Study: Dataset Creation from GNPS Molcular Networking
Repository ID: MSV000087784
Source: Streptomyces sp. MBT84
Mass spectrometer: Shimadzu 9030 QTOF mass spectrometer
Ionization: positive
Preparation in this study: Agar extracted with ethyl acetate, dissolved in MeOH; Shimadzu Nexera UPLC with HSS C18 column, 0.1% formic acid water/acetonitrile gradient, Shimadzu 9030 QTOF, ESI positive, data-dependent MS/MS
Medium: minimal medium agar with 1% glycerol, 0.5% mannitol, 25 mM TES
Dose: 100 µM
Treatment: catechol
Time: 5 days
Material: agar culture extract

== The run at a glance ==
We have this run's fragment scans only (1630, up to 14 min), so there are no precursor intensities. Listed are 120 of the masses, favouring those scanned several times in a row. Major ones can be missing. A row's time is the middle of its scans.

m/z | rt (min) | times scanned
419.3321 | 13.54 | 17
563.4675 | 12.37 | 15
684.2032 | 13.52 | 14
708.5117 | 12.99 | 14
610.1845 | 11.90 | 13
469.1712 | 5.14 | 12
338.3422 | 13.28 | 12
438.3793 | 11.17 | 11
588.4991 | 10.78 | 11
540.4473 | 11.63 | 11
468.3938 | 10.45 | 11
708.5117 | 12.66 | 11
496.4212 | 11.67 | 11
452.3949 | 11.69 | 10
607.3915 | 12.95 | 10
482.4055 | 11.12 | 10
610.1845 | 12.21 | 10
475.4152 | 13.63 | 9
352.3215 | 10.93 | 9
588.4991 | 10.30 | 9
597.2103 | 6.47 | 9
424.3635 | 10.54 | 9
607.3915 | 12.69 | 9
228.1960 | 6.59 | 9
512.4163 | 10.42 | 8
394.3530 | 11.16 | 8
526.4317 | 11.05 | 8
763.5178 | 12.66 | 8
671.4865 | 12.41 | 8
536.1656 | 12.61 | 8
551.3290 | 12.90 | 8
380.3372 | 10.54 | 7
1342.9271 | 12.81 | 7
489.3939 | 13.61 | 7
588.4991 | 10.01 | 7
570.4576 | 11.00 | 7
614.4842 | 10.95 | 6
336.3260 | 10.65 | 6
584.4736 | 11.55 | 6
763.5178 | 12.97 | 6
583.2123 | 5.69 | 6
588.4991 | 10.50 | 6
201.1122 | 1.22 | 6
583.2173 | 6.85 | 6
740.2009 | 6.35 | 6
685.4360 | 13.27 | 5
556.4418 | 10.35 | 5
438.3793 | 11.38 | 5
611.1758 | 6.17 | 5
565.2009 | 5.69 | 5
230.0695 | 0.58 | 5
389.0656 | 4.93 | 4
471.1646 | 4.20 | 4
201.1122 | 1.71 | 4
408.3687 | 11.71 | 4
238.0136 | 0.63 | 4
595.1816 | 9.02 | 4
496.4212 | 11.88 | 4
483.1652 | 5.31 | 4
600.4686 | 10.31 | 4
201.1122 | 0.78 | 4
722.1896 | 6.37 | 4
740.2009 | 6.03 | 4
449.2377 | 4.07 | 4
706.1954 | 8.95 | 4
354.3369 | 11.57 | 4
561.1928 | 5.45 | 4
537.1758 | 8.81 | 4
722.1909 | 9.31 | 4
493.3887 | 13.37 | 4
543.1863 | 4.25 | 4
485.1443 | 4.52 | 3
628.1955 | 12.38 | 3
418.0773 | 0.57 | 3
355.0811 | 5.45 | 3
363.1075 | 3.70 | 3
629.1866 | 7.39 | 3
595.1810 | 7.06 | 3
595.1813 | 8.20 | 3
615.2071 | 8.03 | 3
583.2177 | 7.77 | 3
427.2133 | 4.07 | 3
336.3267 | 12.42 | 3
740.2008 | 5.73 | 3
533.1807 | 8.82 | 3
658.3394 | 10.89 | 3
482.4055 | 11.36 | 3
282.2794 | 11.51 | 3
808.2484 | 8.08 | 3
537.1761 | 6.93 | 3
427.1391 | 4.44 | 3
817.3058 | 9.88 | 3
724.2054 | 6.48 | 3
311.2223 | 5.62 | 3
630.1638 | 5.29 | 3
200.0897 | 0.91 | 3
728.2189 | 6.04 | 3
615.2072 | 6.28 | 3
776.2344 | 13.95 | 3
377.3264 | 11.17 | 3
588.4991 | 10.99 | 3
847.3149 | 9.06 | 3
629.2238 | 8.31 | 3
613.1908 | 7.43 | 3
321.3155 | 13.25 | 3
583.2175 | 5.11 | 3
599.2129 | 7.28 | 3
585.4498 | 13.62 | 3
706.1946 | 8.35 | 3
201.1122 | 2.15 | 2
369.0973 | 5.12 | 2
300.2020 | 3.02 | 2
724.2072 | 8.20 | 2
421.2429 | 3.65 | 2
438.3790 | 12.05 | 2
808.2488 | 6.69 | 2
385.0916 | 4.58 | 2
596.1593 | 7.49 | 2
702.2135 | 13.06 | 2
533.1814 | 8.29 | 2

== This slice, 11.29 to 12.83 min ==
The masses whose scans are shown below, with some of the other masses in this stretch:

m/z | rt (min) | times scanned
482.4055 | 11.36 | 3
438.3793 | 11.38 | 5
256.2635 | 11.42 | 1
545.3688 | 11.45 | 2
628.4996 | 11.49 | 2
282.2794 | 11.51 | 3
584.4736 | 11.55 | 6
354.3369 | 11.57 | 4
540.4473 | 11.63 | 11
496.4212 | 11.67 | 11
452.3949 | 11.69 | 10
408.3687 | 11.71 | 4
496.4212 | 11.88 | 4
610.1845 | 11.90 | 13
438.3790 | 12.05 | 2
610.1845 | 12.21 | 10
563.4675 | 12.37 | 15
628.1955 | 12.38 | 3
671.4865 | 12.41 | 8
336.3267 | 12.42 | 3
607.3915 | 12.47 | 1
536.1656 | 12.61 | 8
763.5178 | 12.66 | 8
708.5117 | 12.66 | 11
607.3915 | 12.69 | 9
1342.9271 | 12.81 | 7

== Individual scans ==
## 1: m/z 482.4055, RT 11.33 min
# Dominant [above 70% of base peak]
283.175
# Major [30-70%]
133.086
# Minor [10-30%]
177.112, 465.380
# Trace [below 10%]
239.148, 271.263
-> Mass differences fit NH3 to 465.380. Fragments: 465.380 C25H53O7+, 283.175 C12H27O7+. Ion C25H56NO7+, likely [M+NH4]+ of C25H52O7; structure open. Estimated probability 0.88.
Structure candidates for C25H52O7 [M+NH4]+, most likely first: CCCCCCCCCCCCCOCCOCCOCCOCCOCCOCCO (0.24); CCCCCCCCCCCC(C)OCCOCCOCCOCCOCCOCCO (in silico) (0.08); none of these (0.68)

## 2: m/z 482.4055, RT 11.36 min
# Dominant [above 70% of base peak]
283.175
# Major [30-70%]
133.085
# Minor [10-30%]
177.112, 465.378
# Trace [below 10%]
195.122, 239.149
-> Mass differences fit NH3 to 465.378. Ion C25H56NO7+, likely [M+NH4]+ of C25H52O7; structure open. Estimated probability 0.89.
Structure candidates for C25H52O7 [M+NH4]+, most likely first: CCCCCCCCCCCCCOCCOCCOCCOCCOCCOCCO (0.24); CCCCCCCCCCCC(C)OCCOCCOCCOCCOCCOCCO (in silico) (0.08); none of these (0.68)

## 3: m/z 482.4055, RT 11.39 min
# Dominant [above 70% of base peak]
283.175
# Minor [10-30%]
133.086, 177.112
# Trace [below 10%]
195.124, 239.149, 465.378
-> Ion C25H56NO7+, likely [M+NH4]+ of C25H52O7; structure open. Estimated probability 0.88. Likely class: Organooxygen compounds.
Structure candidates for C25H52O7 [M+NH4]+, most likely first: CCCCCCCCCCCCCOCCOCCOCCOCCOCCOCCO (0.24); CCCCCCCCCCCC(C)OCCOCCOCCOCCOCCOCCO (in silico) (0.08); none of these (0.68)

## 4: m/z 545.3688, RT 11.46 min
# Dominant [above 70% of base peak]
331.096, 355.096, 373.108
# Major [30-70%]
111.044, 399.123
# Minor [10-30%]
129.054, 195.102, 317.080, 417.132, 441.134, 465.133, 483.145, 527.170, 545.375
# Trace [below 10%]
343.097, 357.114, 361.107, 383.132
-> Small ions: 129.054 C6H9O3+, 111.044 C6H7O2+. No formula scored well. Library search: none.

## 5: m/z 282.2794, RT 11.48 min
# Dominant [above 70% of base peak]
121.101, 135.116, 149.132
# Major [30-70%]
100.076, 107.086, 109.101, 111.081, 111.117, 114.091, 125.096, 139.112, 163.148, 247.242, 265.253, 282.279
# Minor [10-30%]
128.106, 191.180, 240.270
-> Mass differences fit NH3 to 265.253, H2O + NH3 to 247.242. A weak lead: FA 18:1 amide, C18H35NO, [M+H]+. Estimated probability 0.50.

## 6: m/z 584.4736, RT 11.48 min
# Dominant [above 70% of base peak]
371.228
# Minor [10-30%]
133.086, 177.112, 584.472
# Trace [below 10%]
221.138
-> Assigned product ions: 371.228 C16H35O9+, 177.112 C8H17O4+, 133.086 C6H13O3+. Ion C30H66NO9+, likely [M+NH4]+ of C30H62O9; structure open. Estimated probability 0.81.
Structure candidates for C30H62O9 [M+NH4]+, most likely first: CCCCCCCCCCCCCCOCCOCCOCCOCCOCCOCCOCCOCCO (0.43); CCCCCCCCCCCCC(C)OCCOCCOCCOCCOCCOCCOCCOCCO (in silico) (0.05); none of these (0.52)

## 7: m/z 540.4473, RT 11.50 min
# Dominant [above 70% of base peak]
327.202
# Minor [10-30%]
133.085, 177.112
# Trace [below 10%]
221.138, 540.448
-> Ion C28H62NO8+, likely [M+NH4]+ of C28H58O8; structure open. Estimated probability 0.86.
Structure candidates for C28H58O8 [M+NH4]+, most likely first: CCCCCCCCCCCCCCOCCOCCOCCOCCOCCOCCOCCO (0.26); CCCCCCCCCCCCC(C)OCCOCCOCCOCCOCCOCCOCCO (in silico) (0.06); none of these (0.68)

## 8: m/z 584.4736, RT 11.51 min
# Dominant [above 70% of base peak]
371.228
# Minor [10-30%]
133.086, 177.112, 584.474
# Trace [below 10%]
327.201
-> Fragments: 371.228 C16H35O9+, 327.201 C14H31O8+, 177.112 C8H17O4+, 133.086 C6H13O3+. [M+NH4]+ of C30H62O9; a weak lead is CCCCCCCCCCCCCCOCCOCCOCCOCCOCCOCCOCCOCCO or something close to it. Estimated probability 0.51.
Structure candidates for C30H62O9 [M+NH4]+, most likely first: CCCCCCCCCCCCCCOCCOCCOCCOCCOCCOCCOCCOCCO (0.39); CCCCCCCCCCCCC(C)OCCOCCOCCOCCOCCOCCOCCOCCO (in silico) (0.05); none of these (0.56)

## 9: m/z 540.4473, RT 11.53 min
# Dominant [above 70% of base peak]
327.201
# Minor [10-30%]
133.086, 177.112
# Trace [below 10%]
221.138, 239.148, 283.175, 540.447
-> Assigned ions: 327.201 C14H31O8+, 283.175 C12H27O7+, 239.148 C10H23O6+. Ion C28H62NO8+, likely [M+NH4]+ of C28H58O8; structure open. Estimated probability 0.81.
Structure candidates for C28H58O8 [M+NH4]+, most likely first: CCCCCCCCCCCCCCOCCOCCOCCOCCOCCOCCOCCO (0.51); CCCCCCCCCCCCC(C)OCCOCCOCCOCCOCCOCCOCCO (in silico) (0.03); none of these (0.46)

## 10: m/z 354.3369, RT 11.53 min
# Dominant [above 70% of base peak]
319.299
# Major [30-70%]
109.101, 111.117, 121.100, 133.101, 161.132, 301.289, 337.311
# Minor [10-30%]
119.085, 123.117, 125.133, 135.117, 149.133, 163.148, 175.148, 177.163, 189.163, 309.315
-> Mass differences fit NH3 to 337.311, H2O + NH3 to 319.299, CH3NO to 309.315. The ion is C22H44NO2+. Estimated probability 1.00.

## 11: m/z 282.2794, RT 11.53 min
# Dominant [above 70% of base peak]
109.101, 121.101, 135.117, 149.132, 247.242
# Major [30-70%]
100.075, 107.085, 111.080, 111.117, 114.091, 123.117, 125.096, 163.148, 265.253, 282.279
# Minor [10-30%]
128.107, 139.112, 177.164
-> Mass differences fit NH3 to 265.253, H2O + NH3 to 247.242. Assigned ions: 135.117 C10H15+, 121.101 C9H13+. A weak lead: FA 18:1 amide, C18H35NO, [M+H]+. Estimated probability 0.50.

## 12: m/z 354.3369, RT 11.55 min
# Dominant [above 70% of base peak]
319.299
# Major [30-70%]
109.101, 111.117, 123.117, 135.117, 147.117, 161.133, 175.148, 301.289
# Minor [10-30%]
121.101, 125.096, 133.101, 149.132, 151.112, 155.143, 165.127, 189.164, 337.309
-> Mass differences fit NH3 to 337.309, H2O + NH3 to 319.299. Ion C22H44NO2+, likely [M+NH4]+ of C22H40O2; structure open. Estimated probability 0.76.

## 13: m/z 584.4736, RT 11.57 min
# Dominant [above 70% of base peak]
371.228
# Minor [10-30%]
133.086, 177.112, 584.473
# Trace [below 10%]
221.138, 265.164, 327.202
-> Assigned ions: 371.228 C16H35O9+, 133.086 C6H13O3+. [M+NH4]+ of C30H62O9; a weak lead is CCCCCCCCCCCCCCOCCOCCOCCOCCOCCOCCOCCOCCO or something close to it. Estimated probability 0.51.
Structure candidates for C30H62O9 [M+NH4]+, most likely first: CCCCCCCCCCCCCCOCCOCCOCCOCCOCCOCCOCCOCCO (0.39); CCCCCCCCCCCCC(C)OCCOCCOCCOCCOCCOCCOCCOCCO (in silico) (0.05); none of these (0.56)

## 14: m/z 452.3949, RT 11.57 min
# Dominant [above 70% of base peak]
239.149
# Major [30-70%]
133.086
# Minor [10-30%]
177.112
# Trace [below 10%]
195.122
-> [M+NH4]+ of C24H50O6; a weak lead is CCCCCCCCCCCCCCOCCOCCOCCOCCOCCO or something close to it. Estimated probability 0.50.
Structure candidates for C24H50O6 [M+NH4]+, most likely first: CCCCCCCCCCCCCCOCCOCCOCCOCCOCCO (0.43); CCCCCCCCCCCCC(C)OCCOCCOCCOCCOCCO (in silico) (0.05); none of these (0.52)

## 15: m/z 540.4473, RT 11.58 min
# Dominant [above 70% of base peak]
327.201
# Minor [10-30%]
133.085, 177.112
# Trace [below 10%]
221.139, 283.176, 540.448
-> Ion C28H62NO8+, likely [M+NH4]+ of C28H58O8; structure open. Estimated probability 0.86.
Structure candidates for C28H58O8 [M+NH4]+, most likely first: CCCCCCCCCCCCCCOCCOCCOCCOCCOCCOCCOCCO (0.26); CCCCCCCCCCCCC(C)OCCOCCOCCOCCOCCOCCOCCO (in silico) (0.06); none of these (0.68)

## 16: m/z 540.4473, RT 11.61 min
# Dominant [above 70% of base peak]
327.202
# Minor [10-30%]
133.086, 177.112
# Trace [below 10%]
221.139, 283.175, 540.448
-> Ion C28H62NO8+, likely [M+NH4]+ of C28H58O8; structure open. Estimated probability 0.86.
Structure candidates for C28H58O8 [M+NH4]+, most likely first: CCCCCCCCCCCCCCOCCOCCOCCOCCOCCOCCOCCO (0.26); CCCCCCCCCCCCC(C)OCCOCCOCCOCCOCCOCCOCCO (in silico) (0.06); none of these (0.68)

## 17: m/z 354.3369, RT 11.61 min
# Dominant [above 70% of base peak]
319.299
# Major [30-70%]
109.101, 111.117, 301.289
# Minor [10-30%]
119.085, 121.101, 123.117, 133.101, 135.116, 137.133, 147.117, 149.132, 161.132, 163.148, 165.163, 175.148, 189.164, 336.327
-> Mass differences fit H2O to 336.327, H2O + NH3 to 319.299. Ion C22H44NO2+, likely [M+NH4]+ of C22H40O2; structure open. Estimated probability 0.76.

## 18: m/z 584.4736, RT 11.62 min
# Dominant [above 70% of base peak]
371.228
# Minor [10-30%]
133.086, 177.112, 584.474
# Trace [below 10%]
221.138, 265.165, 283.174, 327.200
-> Fragments: 371.228 C16H35O9+, 221.138 C10H21O5+, 177.112 C8H17O4+, 133.086 C6H13O3+. [M+NH4]+ of C30H62O9; a weak lead is CCCCCCCCCCCCCCOCCOCCOCCOCCOCCOCCOCCOCCO or something close to it. Estimated probability 0.51.
Structure candidates for C30H62O9 [M+NH4]+, most likely first: CCCCCCCCCCCCCCOCCOCCOCCOCCOCCOCCOCCOCCO (0.39); CCCCCCCCCCCCC(C)OCCOCCOCCOCCOCCOCCOCCOCCO (in silico) (0.05); none of these (0.56)

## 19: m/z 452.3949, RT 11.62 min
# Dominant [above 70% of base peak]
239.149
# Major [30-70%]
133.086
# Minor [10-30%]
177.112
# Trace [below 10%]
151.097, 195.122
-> [M+NH4]+ of C24H50O6; a weak lead is CCCCCCCCCCCCCCOCCOCCOCCOCCOCCO or something close to it. Estimated probability 0.50.
Structure candidates for C24H50O6 [M+NH4]+, most likely first: CCCCCCCCCCCCCCOCCOCCOCCOCCOCCO (0.43); CCCCCCCCCCCCC(C)OCCOCCOCCOCCOCCO (in silico) (0.05); none of these (0.52)

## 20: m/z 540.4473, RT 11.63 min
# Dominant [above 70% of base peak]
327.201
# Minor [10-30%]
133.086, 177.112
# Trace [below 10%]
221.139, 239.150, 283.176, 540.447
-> Ion C28H62NO8+, likely [M+NH4]+ of C28H58O8; structure open. Estimated probability 0.87.
Structure candidates for C28H58O8 [M+NH4]+, most likely first: CCCCCCCCCCCCCCOCCOCCOCCOCCOCCOCCOCCO (0.26); CCCCCCCCCCCCC(C)OCCOCCOCCOCCOCCOCCOCCO (in silico) (0.06); none of these (0.68)

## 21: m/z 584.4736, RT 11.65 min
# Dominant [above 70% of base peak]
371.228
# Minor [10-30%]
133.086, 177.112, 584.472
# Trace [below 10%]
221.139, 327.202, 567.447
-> [M+NH4]+ of C30H62O9; a weak lead is CCCCCCCCCCCCCCOCCOCCOCCOCCOCCOCCOCCOCCO or something close to it. Estimated probability 0.51.
Structure candidates for C30H62O9 [M+NH4]+, most likely first: CCCCCCCCCCCCCCOCCOCCOCCOCCOCCOCCOCCOCCO (0.39); CCCCCCCCCCCCC(C)OCCOCCOCCOCCOCCOCCOCCOCCO (in silico) (0.05); none of these (0.56)

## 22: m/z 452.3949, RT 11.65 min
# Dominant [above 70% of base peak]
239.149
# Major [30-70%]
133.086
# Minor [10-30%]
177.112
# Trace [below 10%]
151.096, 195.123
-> Peaks explained: 239.149 C10H23O6+, 195.123 C8H19O5+, 151.096 C6H15O4+. [M+NH4]+ of C24H50O6; a weak lead is CCCCCCCCCCCCCCOCCOCCOCCOCCOCCO or something close to it. Estimated probability 0.50. Likely class: Organooxygen compounds.
Structure candidates for C24H50O6 [M+NH4]+, most likely first: CCCCCCCCCCCCCCOCCOCCOCCOCCOCCO (0.43); CCCCCCCCCCCCC(C)OCCOCCOCCOCCOCCO (in silico) (0.05); none of these (0.52)

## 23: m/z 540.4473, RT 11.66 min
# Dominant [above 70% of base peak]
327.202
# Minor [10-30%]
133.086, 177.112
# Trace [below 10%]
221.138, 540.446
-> Ion C28H62NO8+, likely [M+NH4]+ of C28H58O8; structure open. Estimated probability 0.87.
Structure candidates for C28H58O8 [M+NH4]+, most likely first: CCCCCCCCCCCCCCOCCOCCOCCOCCOCCOCCOCCO (0.26); CCCCCCCCCCCCC(C)OCCOCCOCCOCCOCCOCCOCCO (in silico) (0.06); none of these (0.68)

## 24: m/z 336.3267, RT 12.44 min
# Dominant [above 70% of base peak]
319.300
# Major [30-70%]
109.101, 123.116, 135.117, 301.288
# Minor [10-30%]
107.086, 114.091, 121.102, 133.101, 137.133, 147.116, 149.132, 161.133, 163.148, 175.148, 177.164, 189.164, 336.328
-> Mass differences fit NH3 to 319.300, H2O + NH3 to 301.288. A weak lead: FA 22:2 amide, C22H41NO, [M+H]+. Estimated probability 0.82.

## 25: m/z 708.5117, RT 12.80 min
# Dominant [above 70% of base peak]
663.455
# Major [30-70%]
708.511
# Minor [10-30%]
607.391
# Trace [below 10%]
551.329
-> Mass differences fit C2H7N to 663.455. Candidate ion formulas, none certain: C44H71NO4P+, score 0.15. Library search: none.

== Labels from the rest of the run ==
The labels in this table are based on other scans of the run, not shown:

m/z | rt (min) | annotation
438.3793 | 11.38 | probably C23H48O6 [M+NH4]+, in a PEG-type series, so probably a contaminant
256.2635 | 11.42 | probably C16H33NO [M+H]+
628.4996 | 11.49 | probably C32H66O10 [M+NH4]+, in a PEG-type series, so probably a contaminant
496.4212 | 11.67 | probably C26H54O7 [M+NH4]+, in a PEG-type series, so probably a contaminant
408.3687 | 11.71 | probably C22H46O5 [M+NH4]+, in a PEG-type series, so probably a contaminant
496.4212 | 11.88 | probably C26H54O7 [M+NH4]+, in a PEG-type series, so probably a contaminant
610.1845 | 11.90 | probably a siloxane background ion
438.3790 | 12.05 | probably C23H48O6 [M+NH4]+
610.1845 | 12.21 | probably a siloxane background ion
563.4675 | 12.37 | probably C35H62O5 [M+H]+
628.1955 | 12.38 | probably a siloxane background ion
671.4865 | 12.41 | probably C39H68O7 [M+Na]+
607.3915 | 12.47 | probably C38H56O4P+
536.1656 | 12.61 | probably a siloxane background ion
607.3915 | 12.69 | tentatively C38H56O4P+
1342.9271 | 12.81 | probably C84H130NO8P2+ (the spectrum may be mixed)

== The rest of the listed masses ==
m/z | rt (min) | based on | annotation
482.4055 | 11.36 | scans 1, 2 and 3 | probably C25H52O7 [M+NH4]+, in a PEG-type series, so probably a contaminant
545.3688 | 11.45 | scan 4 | no label
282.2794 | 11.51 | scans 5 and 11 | tentatively FA 18:1 amide, C18H35NO [M+H]+, usually a lab contaminant
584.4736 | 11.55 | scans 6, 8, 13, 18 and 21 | tentatively CCCCCCCCCCCCCCOCCOCCOCCOCCOCCOCCOCCOCCO or an isomer, C30H62O9 [M+NH4]+, usually a lab contaminant
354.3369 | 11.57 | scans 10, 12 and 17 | probably C22H40O2 [M+NH4]+
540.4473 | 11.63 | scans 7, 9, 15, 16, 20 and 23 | probably C28H58O8 [M+NH4]+, in a PEG-type series, so probably a contaminant
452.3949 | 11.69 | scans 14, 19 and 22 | tentatively CCCCCCCCCCCCCCOCCOCCOCCOCCOCCO or an isomer, C24H50O6 [M+NH4]+, usually a lab contaminant
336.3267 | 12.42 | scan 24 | tentatively FA 22:2 amide, C22H41NO [M+H]+, usually a lab contaminant
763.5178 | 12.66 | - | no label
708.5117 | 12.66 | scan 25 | no label